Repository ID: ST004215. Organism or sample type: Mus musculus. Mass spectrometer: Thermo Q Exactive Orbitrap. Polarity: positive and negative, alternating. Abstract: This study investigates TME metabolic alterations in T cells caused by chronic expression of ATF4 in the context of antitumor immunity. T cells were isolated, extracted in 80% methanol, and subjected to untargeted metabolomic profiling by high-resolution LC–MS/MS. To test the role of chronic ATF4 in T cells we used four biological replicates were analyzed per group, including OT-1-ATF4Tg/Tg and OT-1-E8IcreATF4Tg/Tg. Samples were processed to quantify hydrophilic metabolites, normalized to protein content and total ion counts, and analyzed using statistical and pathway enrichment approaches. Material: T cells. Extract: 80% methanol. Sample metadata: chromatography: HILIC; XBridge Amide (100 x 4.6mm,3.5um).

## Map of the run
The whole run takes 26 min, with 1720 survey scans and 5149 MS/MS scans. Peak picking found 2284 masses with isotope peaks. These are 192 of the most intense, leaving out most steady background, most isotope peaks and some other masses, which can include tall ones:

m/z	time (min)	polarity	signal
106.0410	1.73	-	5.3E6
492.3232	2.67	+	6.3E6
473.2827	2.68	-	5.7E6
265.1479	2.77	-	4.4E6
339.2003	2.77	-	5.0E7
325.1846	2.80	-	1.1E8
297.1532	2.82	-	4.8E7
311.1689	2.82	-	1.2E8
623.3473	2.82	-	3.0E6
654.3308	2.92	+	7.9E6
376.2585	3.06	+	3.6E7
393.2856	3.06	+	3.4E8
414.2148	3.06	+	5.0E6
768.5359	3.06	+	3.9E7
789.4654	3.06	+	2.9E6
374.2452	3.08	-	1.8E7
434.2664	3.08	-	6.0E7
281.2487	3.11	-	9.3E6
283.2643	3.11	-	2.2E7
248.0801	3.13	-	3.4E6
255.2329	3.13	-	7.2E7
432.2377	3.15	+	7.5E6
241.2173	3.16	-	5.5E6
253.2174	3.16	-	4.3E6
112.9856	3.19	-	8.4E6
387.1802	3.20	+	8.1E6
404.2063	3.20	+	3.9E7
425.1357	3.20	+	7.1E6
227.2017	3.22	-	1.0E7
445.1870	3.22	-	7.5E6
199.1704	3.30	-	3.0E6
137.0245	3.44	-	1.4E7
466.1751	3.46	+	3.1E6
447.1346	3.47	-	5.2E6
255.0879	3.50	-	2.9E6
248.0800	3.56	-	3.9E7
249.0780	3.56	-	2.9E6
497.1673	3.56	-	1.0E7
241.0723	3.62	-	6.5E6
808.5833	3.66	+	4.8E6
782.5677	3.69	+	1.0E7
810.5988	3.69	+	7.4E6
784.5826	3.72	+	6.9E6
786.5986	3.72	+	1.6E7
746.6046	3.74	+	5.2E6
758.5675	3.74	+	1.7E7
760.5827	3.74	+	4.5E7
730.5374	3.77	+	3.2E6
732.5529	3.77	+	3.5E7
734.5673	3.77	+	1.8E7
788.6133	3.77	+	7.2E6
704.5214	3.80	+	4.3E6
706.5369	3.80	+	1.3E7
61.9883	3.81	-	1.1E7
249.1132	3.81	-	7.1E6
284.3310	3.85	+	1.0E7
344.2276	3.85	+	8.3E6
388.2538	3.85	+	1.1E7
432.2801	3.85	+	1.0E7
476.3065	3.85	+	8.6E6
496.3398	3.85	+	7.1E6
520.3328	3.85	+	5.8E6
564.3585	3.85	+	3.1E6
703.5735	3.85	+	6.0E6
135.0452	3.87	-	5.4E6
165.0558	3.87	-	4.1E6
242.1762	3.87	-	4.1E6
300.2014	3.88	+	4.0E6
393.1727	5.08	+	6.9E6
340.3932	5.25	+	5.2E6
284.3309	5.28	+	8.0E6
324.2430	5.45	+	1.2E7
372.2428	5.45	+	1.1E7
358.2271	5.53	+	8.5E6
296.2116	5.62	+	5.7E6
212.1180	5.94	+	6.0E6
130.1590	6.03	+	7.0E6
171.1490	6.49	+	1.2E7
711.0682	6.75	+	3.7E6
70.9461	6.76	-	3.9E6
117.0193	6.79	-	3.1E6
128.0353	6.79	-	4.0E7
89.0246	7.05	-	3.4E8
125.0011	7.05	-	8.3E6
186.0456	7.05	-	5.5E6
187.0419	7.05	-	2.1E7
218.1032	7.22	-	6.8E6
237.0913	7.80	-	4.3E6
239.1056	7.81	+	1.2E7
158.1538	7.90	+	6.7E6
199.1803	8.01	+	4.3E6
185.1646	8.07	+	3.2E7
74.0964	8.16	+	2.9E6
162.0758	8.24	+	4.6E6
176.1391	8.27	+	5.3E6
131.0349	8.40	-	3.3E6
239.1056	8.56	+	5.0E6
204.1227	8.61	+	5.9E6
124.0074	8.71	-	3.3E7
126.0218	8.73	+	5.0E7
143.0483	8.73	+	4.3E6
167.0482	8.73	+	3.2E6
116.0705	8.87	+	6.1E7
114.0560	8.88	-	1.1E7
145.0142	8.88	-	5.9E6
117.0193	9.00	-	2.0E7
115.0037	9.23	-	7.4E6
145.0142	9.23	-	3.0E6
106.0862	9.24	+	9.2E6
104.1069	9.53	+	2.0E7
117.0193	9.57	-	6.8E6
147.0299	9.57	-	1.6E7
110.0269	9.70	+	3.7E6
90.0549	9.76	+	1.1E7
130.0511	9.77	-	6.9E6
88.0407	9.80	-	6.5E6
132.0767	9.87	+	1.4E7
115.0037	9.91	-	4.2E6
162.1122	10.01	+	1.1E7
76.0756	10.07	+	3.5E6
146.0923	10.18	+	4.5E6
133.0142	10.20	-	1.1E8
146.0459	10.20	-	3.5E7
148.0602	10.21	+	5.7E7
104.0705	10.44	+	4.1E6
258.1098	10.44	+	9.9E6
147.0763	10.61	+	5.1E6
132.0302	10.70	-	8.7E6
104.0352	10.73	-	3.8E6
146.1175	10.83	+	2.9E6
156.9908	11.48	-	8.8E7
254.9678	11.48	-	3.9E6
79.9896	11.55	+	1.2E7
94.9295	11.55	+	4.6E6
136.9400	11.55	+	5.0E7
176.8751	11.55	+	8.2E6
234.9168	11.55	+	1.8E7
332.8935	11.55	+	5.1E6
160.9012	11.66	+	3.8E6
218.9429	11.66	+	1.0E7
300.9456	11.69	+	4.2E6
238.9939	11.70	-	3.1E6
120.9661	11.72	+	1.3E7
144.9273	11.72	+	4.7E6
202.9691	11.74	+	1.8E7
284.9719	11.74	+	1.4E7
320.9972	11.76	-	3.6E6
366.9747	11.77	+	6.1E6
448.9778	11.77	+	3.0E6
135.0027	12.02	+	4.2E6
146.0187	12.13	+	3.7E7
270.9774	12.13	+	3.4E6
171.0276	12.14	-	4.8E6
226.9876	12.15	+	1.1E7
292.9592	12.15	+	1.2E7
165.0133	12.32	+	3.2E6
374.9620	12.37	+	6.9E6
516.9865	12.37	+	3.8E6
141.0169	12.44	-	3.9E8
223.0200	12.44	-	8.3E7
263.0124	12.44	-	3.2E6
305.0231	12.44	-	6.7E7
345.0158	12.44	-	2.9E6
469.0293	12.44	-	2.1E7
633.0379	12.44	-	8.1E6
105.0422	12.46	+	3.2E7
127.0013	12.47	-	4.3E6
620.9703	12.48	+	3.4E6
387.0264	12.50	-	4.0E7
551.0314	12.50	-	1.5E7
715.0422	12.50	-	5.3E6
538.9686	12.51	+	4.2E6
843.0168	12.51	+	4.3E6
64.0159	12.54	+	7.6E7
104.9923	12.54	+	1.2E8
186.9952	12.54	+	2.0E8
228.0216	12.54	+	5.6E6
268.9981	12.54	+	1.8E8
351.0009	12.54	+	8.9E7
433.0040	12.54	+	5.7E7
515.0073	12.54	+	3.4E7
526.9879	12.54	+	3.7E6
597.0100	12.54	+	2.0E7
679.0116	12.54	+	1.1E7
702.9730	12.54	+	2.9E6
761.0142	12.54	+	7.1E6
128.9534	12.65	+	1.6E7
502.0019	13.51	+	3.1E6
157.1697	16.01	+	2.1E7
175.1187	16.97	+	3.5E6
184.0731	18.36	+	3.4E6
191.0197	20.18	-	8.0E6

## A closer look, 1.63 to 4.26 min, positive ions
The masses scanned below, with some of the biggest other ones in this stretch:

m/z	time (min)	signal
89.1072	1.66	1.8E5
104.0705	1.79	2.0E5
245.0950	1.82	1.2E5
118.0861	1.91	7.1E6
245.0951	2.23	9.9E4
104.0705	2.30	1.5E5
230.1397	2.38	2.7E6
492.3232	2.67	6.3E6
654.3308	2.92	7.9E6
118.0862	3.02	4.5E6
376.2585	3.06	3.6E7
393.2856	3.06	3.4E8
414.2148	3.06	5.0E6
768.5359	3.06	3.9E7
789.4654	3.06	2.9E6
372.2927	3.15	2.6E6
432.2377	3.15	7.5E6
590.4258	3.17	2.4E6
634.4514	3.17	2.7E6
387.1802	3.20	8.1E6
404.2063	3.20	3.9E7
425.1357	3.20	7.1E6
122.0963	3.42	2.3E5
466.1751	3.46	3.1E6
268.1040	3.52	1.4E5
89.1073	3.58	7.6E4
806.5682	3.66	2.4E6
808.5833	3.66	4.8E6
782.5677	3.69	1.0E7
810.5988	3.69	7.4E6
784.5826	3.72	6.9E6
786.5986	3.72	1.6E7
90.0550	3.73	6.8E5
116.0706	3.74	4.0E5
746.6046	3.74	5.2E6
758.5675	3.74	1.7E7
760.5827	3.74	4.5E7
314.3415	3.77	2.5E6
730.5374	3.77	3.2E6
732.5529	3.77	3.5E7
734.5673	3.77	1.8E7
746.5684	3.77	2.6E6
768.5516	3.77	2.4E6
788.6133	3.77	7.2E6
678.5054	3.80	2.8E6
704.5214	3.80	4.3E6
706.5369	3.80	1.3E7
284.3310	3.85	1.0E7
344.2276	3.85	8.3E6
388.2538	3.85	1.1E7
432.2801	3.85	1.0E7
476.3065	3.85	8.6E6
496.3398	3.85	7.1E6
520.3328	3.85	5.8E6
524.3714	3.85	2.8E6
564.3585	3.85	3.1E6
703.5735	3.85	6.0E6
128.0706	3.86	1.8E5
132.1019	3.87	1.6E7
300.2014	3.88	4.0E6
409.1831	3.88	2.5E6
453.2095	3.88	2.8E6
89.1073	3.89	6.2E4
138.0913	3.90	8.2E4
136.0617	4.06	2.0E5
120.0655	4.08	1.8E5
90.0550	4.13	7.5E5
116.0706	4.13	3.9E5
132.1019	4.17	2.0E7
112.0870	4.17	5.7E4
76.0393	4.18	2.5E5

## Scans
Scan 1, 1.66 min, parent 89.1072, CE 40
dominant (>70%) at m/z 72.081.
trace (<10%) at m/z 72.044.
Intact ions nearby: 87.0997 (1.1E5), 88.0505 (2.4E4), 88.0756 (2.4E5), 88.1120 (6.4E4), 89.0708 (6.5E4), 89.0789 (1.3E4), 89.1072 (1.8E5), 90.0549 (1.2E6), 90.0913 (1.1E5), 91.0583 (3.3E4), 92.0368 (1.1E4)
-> Composition C4H13N2+; not identified further. Likely class: Organonitrogen compounds.
Ranked candidates for C4H12N2 [M+H]+: Putrescine, NCCCCN: 14%; 1,1-Dimethylethylenediamine, CN(C)CCN: 5%; 3-aminopropyl(methanidyl)azanium, [CH2-][NH2+]CCCN: 4%; N-Ethylethylenediamine, CCNCCN: 4%; not listed: 73%
Annotated peaks: 72.081: C4H10N+

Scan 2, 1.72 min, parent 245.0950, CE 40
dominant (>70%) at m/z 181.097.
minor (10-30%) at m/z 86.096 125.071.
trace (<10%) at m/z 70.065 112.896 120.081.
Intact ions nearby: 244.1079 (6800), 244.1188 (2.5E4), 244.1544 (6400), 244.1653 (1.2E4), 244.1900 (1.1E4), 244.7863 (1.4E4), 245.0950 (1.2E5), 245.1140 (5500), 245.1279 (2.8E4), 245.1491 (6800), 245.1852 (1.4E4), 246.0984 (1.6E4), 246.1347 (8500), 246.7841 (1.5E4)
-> Ion C10H17N2O3S+, likely [M+H]+ of C10H16N2O3S; structure open. Likely class: Carboxylic acids and derivatives.
Ranked candidates for C10H16N2O3S [M+H]+: Cyclo(L-Pro-OMet), C[S+]([O-])CCC1NC(=O)C2CCCN2C1=O: 49%; not listed: 51%
Annotated peaks: 70.065: C4H8N+; 86.096: C5H12N+; 125.071: C6H9N2O+; 181.097: C9H13N2O2+

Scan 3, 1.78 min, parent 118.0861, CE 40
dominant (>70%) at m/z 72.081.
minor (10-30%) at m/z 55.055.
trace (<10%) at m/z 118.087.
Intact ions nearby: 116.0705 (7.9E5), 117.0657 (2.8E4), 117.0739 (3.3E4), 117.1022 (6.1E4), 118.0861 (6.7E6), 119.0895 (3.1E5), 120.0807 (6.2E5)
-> Composition C5H12NO2+; not identified further. Likely class: Carboxylic acids and derivatives.
Annotated peaks: 55.055: C4H7+; 72.081: C4H10N+; 118.087: precursor

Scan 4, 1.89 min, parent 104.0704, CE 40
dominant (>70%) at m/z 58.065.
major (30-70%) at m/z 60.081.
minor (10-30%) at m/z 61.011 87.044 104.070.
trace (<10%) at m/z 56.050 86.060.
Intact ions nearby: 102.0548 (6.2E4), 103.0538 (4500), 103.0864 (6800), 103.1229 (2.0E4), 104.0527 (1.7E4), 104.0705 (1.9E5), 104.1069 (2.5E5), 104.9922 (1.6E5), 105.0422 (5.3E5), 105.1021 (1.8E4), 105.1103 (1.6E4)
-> Ion C4H10NO2+, likely [M+H]+ of C4H9NO2; structure open. Likely class: Carboxylic acids and derivatives.
Ranked candidates for C4H9NO2 [M+H]+: gamma-Aminobutyric acid, NCCCC(=O)O: 30%; not listed: 70%
Annotated peaks: 56.050: C3H6N+; 58.065: C3H8N+; 60.081: C3H10N+; 87.044: C4H7O2+; 104.070: precursor

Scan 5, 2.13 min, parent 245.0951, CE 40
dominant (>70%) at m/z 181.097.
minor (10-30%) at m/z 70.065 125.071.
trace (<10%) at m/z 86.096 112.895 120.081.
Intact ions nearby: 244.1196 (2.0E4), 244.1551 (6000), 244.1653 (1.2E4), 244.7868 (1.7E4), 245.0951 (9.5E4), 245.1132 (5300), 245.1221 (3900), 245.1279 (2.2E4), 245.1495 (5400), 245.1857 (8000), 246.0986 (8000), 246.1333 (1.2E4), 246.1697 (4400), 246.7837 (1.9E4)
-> Ion C10H17N2O3S+, likely [M+H]+ of C10H16N2O3S; structure open. Likely class: Carboxylic acids and derivatives.
Ranked candidates for C10H16N2O3S [M+H]+: Cyclo(L-Pro-OMet), C[S+]([O-])CCC1NC(=O)C2CCCN2C1=O: 48%; not listed: 52%
Annotated peaks: 70.065: C4H8N+; 86.096: C5H12N+; 125.071: C6H9N2O+; 181.097: C9H13N2O2+

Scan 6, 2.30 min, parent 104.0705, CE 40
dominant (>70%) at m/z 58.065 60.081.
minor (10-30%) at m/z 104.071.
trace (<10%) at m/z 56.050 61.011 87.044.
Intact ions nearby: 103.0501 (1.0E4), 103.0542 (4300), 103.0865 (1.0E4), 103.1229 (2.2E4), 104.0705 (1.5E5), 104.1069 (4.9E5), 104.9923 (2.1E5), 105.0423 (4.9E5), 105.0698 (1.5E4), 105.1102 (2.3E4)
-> Composition C4H10NO2+; not identified further. The spectrum may be mixed.
Annotated peaks: 56.050: C3H6N+; 58.065: C3H8N+; 60.081: C3H10N+; 87.044: C4H7O2+; 104.071: precursor

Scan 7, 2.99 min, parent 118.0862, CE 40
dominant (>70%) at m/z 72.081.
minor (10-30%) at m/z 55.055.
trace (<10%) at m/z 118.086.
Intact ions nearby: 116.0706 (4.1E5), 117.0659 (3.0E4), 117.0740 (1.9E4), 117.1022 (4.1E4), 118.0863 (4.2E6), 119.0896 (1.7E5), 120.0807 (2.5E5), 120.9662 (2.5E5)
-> Composition C5H12NO2+; not identified further. Likely class: Carboxylic acids and derivatives.
Annotated peaks: 55.055: C4H7+; 72.081: C4H10N+; 118.086: precursor

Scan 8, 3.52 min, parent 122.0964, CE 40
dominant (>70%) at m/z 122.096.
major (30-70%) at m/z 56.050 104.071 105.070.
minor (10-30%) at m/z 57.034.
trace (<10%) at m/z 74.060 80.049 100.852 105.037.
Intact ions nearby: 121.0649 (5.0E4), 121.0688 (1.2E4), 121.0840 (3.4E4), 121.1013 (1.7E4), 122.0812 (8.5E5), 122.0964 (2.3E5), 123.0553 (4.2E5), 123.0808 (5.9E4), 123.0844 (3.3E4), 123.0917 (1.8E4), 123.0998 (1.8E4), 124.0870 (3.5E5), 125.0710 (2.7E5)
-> Composition C8H12N+; not identified further. The spectrum may be mixed.

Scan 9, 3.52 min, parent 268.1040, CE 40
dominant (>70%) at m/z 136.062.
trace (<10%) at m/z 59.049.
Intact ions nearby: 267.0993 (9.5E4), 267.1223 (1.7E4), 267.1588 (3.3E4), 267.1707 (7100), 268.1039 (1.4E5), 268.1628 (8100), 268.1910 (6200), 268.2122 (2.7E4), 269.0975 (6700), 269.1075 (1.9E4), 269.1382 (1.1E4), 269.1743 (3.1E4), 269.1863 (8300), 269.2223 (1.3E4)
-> Best ion formula, uncertain: C10H14N5O4+. A better scan would help confirm this.
Ranked candidates for C10H13N5O4 [M+H]+: 2-(hydroxymethyl)-5-(2-imino-1H-purin-9-yl)oxolane-3,4-diol, N=c1nc2c(c[nH]1)ncn2C1OC(CO)C(O)C1O: 7%; Adenosine, Nc1ncnc2c1ncn2C1OC(CO)C(O)C1O: 3%; 2-(6-aminopurin-9-yl)oxane-3,4,5-triol, Nc1ncnc2c1ncn2C1OCC(O)C(O)C1O: 3%; not listed: 87%
Annotated peaks: 59.049: C3H7O+; 136.062: C5H6N5+

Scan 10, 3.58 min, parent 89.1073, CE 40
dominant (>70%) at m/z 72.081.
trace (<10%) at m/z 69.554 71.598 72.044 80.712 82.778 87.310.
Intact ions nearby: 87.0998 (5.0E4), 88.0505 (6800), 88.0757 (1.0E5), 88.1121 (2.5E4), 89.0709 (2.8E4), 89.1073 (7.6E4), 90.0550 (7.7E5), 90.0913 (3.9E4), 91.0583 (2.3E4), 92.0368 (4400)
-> [M+H]+ of C4H12N2; a weak lead is Putrescine, NCCCCN or something close to it. Likely class: Organonitrogen compounds.
Ranked candidates for C4H12N2 [M+H]+: Putrescine, NCCCCN: 46%; not listed: 54%
Annotated peaks: 72.081: C4H10N+

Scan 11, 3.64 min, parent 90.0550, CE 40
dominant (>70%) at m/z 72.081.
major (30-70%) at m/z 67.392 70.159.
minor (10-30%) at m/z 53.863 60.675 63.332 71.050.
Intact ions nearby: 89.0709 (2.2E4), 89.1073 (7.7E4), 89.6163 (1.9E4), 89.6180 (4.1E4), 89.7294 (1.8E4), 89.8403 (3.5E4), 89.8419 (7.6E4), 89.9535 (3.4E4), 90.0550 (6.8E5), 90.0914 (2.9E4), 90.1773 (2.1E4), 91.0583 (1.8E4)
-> Composition C3H8NO2+; not identified further. A better scan would help confirm this. Much of the strong signal is not assigned to this ion.

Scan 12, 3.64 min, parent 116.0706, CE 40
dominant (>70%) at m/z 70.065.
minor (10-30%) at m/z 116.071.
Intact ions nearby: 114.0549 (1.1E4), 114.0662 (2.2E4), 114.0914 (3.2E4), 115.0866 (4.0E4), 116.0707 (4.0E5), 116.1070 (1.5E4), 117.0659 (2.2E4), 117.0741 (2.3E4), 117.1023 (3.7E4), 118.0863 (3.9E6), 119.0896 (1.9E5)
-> [M+H]+ of C5H9NO2, probably Proline, O=C(O)C1CCCN1. Likely class: Carboxylic acids and derivatives. A better scan would help confirm this.
Ranked candidates for C5H9NO2 [M+H]+: Proline, O=C(O)C1CCCN1: 86%; not listed: 14%
Annotated peaks: 70.065: C4H8N+ pyrrolinium (proline/pyrrolidine immonium); 116.071: precursor

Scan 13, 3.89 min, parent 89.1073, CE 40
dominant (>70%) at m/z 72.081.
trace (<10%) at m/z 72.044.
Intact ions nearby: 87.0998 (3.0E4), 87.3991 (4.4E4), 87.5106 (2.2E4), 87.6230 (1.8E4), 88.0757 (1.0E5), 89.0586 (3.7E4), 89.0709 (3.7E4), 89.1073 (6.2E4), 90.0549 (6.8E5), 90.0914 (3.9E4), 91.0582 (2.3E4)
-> [M+H]+ of C4H12N2; a weak lead is Putrescine, NCCCCN or something close to it. Likely class: Organonitrogen compounds. The spectrum may be mixed.
Ranked candidates for C4H12N2 [M+H]+: Putrescine, NCCCCN: 46%; not listed: 54%
Annotated peaks: 72.081: C4H10N+

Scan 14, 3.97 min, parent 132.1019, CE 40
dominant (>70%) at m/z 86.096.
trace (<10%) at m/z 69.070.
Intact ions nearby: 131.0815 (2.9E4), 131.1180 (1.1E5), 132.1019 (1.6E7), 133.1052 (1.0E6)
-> Ion C6H14NO2+, likely [M+H]+ of C6H13NO2; structure open. Likely class: Carboxylic acids and derivatives.
Annotated peaks: 69.070: C5H9+; 86.096: C5H12N+

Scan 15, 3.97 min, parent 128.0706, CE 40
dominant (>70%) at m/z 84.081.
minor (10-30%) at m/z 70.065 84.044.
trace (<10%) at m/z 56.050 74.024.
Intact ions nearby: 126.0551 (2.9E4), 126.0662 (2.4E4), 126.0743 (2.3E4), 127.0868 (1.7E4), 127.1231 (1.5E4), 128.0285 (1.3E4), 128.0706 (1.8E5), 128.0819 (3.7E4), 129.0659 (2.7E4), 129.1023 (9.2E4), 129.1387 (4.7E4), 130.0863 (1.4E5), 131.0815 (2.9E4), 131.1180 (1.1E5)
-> Best ion formula, uncertain: C6H10NO2+.
Annotated peaks: 56.050: C3H6N+; 70.065: C4H8N+; 74.024: C2H4NO2+; 84.044: C4H6NO+; 84.081: C5H10N+

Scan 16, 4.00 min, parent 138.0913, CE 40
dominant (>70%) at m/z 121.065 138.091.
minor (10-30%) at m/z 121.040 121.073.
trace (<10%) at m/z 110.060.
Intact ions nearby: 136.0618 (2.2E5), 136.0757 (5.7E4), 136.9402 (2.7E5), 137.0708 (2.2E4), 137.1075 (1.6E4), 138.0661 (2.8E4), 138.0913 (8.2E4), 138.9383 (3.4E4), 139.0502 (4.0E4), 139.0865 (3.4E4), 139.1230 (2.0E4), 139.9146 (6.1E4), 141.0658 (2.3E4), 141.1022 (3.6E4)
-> Ion C8H12NO+, likely [M+H]+ of C8H11NO; structure open.
Ranked candidates for C8H11NO [M+H]+: Tyramine, NCCc1ccc(O)cc1: 36%; 4-Methoxybenzylamine, COc1ccc(CN)cc1: 3%; not listed: 61%
Annotated peaks: 110.060: C6H8NO+; 121.065: C8H9O+; 138.091: precursor

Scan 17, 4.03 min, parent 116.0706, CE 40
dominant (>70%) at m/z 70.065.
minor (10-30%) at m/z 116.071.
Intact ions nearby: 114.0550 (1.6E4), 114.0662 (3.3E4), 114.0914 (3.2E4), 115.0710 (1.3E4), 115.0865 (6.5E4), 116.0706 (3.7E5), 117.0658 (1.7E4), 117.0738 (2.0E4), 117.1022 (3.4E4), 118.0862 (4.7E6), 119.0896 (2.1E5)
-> [M+H]+ of C5H9NO2, probably Proline, O=C(O)C1CCCN1. Likely class: Carboxylic acids and derivatives. A better scan would help confirm this.
Ranked candidates for C5H9NO2 [M+H]+: Proline, O=C(O)C1CCCN1: 86%; not listed: 14%
Annotated peaks: 70.065: C4H8N+ pyrrolinium (proline/pyrrolidine immonium); 116.071: precursor

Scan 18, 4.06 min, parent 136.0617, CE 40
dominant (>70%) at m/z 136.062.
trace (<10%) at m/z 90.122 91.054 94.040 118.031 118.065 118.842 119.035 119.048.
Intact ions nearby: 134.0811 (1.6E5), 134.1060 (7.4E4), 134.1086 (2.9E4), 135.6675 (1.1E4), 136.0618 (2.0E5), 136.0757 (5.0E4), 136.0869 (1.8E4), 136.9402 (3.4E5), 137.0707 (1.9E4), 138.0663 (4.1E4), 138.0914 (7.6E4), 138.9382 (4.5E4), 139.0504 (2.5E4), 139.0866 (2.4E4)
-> Composition C5H6N5+; not identified further.

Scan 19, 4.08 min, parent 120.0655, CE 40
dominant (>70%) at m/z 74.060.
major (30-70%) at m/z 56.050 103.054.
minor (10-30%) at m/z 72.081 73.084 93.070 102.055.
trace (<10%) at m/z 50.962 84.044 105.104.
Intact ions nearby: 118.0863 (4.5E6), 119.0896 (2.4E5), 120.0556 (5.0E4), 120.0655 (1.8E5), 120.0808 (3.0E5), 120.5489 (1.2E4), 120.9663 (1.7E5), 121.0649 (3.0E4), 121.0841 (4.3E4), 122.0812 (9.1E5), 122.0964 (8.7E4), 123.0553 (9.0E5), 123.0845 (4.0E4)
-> [M+H]+ of C4H9NO3; a weak lead is threonine, CC(O)C(N)C(=O)O or something close to it. Likely class: Carboxylic acids and derivatives. The spectrum may be mixed.
Ranked candidates for C4H9NO3 [M+H]+: threonine, CC(O)C(N)C(=O)O: 31%; not listed: 69%
Annotated peaks: 56.050: C3H6N+; 74.060: C3H8NO+; 84.044: C4H6NO+; 102.055: C4H8NO2+

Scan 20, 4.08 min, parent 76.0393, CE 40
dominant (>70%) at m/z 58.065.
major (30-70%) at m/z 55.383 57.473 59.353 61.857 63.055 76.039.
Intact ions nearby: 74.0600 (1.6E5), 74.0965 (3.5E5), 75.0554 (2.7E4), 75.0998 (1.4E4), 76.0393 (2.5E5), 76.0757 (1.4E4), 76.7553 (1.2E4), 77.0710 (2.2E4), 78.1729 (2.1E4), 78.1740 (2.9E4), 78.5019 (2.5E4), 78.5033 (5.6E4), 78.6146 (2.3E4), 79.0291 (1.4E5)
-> Best ion formula, uncertain: C2H6NO2+. A better scan would help confirm this. Much of the strong signal is not assigned to this ion.

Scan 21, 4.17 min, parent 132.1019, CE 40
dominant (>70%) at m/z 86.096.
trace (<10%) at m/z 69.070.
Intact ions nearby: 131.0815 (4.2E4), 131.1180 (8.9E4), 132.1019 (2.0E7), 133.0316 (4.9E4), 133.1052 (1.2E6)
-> [M+H]+ of C6H13NO2; a weak lead is Isoleucine, CCC(C)C(N)C(=O)O or something close to it. Likely class: Carboxylic acids and derivatives.
Ranked candidates for C6H13NO2 [M+H]+: Isoleucine, CCC(C)C(N)C(=O)O: 26%; Leucine, CC(C)CC(N)C(=O)O: 9%; Norleucine, CCCCC(N)C(=O)O: 3%; not listed: 62%
Annotated peaks: 69.070: C5H9+; 86.096: C5H12N+

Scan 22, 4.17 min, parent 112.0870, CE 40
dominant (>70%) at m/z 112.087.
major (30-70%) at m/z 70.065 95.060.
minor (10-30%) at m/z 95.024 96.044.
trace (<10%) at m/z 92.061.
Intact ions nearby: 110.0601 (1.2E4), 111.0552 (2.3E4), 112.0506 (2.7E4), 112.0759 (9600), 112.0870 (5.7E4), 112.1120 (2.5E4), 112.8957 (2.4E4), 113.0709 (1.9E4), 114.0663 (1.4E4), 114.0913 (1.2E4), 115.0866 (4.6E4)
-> Ion C5H10N3+, likely [M+H]+ of C5H9N3; structure open. The spectrum may be mixed.
Ranked candidates for C5H9N3 [M+H]+: Histamine, NCCc1c[nH]cn1: 24%; 2,5-dihydropyrrole-1-carboximidamide, N=C(N)N1CC=CC1: 13%; not listed: 63%
Annotated peaks: 70.065: C4H8N+; 95.060: C5H7N2+; 112.087: precursor

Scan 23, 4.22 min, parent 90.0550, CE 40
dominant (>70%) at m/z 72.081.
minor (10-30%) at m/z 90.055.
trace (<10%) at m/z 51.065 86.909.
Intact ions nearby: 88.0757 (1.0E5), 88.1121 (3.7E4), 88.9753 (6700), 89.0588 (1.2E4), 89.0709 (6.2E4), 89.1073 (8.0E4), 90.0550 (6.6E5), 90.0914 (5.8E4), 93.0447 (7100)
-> Best ion formula, uncertain: C3H8NO2+. Much of the strong signal is not assigned to this ion.

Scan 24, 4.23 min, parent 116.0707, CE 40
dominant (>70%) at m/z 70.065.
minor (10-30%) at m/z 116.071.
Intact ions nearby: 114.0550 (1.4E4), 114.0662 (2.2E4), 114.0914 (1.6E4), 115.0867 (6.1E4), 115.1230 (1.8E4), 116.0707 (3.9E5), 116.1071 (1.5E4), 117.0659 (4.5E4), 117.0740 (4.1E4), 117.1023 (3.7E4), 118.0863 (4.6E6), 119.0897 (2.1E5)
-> [M+H]+ of C5H9NO2, probably Proline, O=C(O)C1CCCN1. Likely class: Carboxylic acids and derivatives. A better scan would help confirm this.
Ranked candidates for C5H9NO2 [M+H]+: Proline, O=C(O)C1CCCN1: 86%; not listed: 14%
Annotated peaks: 70.065: C4H8N+ pyrrolinium (proline/pyrrolidine immonium); 116.071: precursor

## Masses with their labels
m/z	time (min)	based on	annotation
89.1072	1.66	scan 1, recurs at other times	C4H13N2+ (perhaps background, or a peak's tail)
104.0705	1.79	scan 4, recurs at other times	probably C4H9NO2 [M+H]+ (perhaps background, or a peak's tail)
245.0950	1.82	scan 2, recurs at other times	probably C10H16N2O3S [M+H]+ (perhaps background, or a peak's tail)
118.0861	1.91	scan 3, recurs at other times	C5H12NO2+ (perhaps background, or a peak's tail)
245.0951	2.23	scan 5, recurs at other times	probably C10H16N2O3S [M+H]+ (perhaps background, or a peak's tail)
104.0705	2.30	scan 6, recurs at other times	C4H10NO2+ (the spectrum may be mixed) (perhaps background, or a peak's tail)
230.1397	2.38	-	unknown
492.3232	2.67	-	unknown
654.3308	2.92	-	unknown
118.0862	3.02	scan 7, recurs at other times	C5H12NO2+ (perhaps background, or a peak's tail)
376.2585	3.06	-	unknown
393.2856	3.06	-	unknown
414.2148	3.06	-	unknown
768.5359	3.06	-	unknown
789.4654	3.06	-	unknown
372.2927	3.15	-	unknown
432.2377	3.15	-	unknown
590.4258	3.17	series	probably an ethoxylated polymer, in a series with steps of C2H4O
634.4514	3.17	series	probably an ethoxylated polymer, in a series with steps of C2H4O
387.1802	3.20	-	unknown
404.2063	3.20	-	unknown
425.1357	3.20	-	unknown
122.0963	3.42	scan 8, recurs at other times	probably C8H12N+ (the spectrum may be mixed) (perhaps background, or a peak's tail)
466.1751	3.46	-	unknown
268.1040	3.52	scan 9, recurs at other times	tentatively C10H14N5O4+ (perhaps background, or a peak's tail)
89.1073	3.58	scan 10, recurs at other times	tentatively Putrescine or an isomer, C4H12N2 [M+H]+ (perhaps background, or a peak's tail)
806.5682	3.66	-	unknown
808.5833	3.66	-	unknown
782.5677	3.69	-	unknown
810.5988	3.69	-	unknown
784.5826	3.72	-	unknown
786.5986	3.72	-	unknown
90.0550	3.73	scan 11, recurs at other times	probably C3H8NO2+ (the spectrum may be mixed) (perhaps background, or a peak's tail)
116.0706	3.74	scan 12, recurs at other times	likely Proline, C5H9NO2 [M+H]+ (perhaps background, or a peak's tail)
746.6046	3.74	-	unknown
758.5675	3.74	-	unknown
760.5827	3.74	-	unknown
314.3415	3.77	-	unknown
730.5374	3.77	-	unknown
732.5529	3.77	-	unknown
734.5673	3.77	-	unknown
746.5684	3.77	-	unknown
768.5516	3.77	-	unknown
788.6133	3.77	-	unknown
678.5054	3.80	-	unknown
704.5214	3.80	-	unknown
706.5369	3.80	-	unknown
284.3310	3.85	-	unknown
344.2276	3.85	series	probably an ethoxylated polymer, in a series with steps of C2H4O
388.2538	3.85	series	probably an ethoxylated polymer, in a series with steps of C2H4O
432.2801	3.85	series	probably an ethoxylated polymer, in a series with steps of C2H4O
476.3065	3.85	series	probably an ethoxylated polymer, in a series with steps of C2H4O
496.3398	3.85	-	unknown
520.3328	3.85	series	probably an ethoxylated polymer, in a series with steps of C2H4O
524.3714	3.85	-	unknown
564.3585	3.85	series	probably an ethoxylated polymer, in a series with steps of C2H4O
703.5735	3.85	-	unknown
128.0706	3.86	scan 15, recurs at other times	tentatively C6H10NO2+ (perhaps background, or a peak's tail)
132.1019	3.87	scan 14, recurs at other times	probably C6H13NO2 [M+H]+ (perhaps background, or a peak's tail)
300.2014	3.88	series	probably an ethoxylated polymer, in a series with steps of C2H4O
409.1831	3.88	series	probably an ethoxylated polymer, in a series with steps of C2H4O
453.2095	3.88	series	probably an ethoxylated polymer, in a series with steps of C2H4O
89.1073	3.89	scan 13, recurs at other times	tentatively Putrescine or an isomer, C4H12N2 [M+H]+ (the spectrum may be mixed) (perhaps background, or a peak's tail)
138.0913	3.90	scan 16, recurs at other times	probably C8H11NO [M+H]+ (perhaps background, or a peak's tail)
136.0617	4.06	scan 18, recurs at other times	probably C5H6N5+ (perhaps background, or a peak's tail)
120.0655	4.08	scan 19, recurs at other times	tentatively threonine or an isomer, C4H9NO3 [M+H]+ (the spectrum may be mixed) (perhaps background, or a peak's tail)
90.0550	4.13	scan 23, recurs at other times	tentatively C3H8NO2+ (the spectrum may be mixed) (perhaps background, or a peak's tail)
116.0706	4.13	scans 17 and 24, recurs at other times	likely Proline, C5H9NO2 [M+H]+ (perhaps background, or a peak's tail)
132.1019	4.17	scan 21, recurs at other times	tentatively Isoleucine or an isomer, C6H13NO2 [M+H]+ (perhaps background, or a peak's tail)
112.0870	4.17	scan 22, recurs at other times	probably C5H9N3 [M+H]+ (the spectrum may be mixed) (perhaps background, or a peak's tail)
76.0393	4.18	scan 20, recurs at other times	tentatively C2H6NO2+ (the spectrum may be mixed) (perhaps background, or a peak's tail)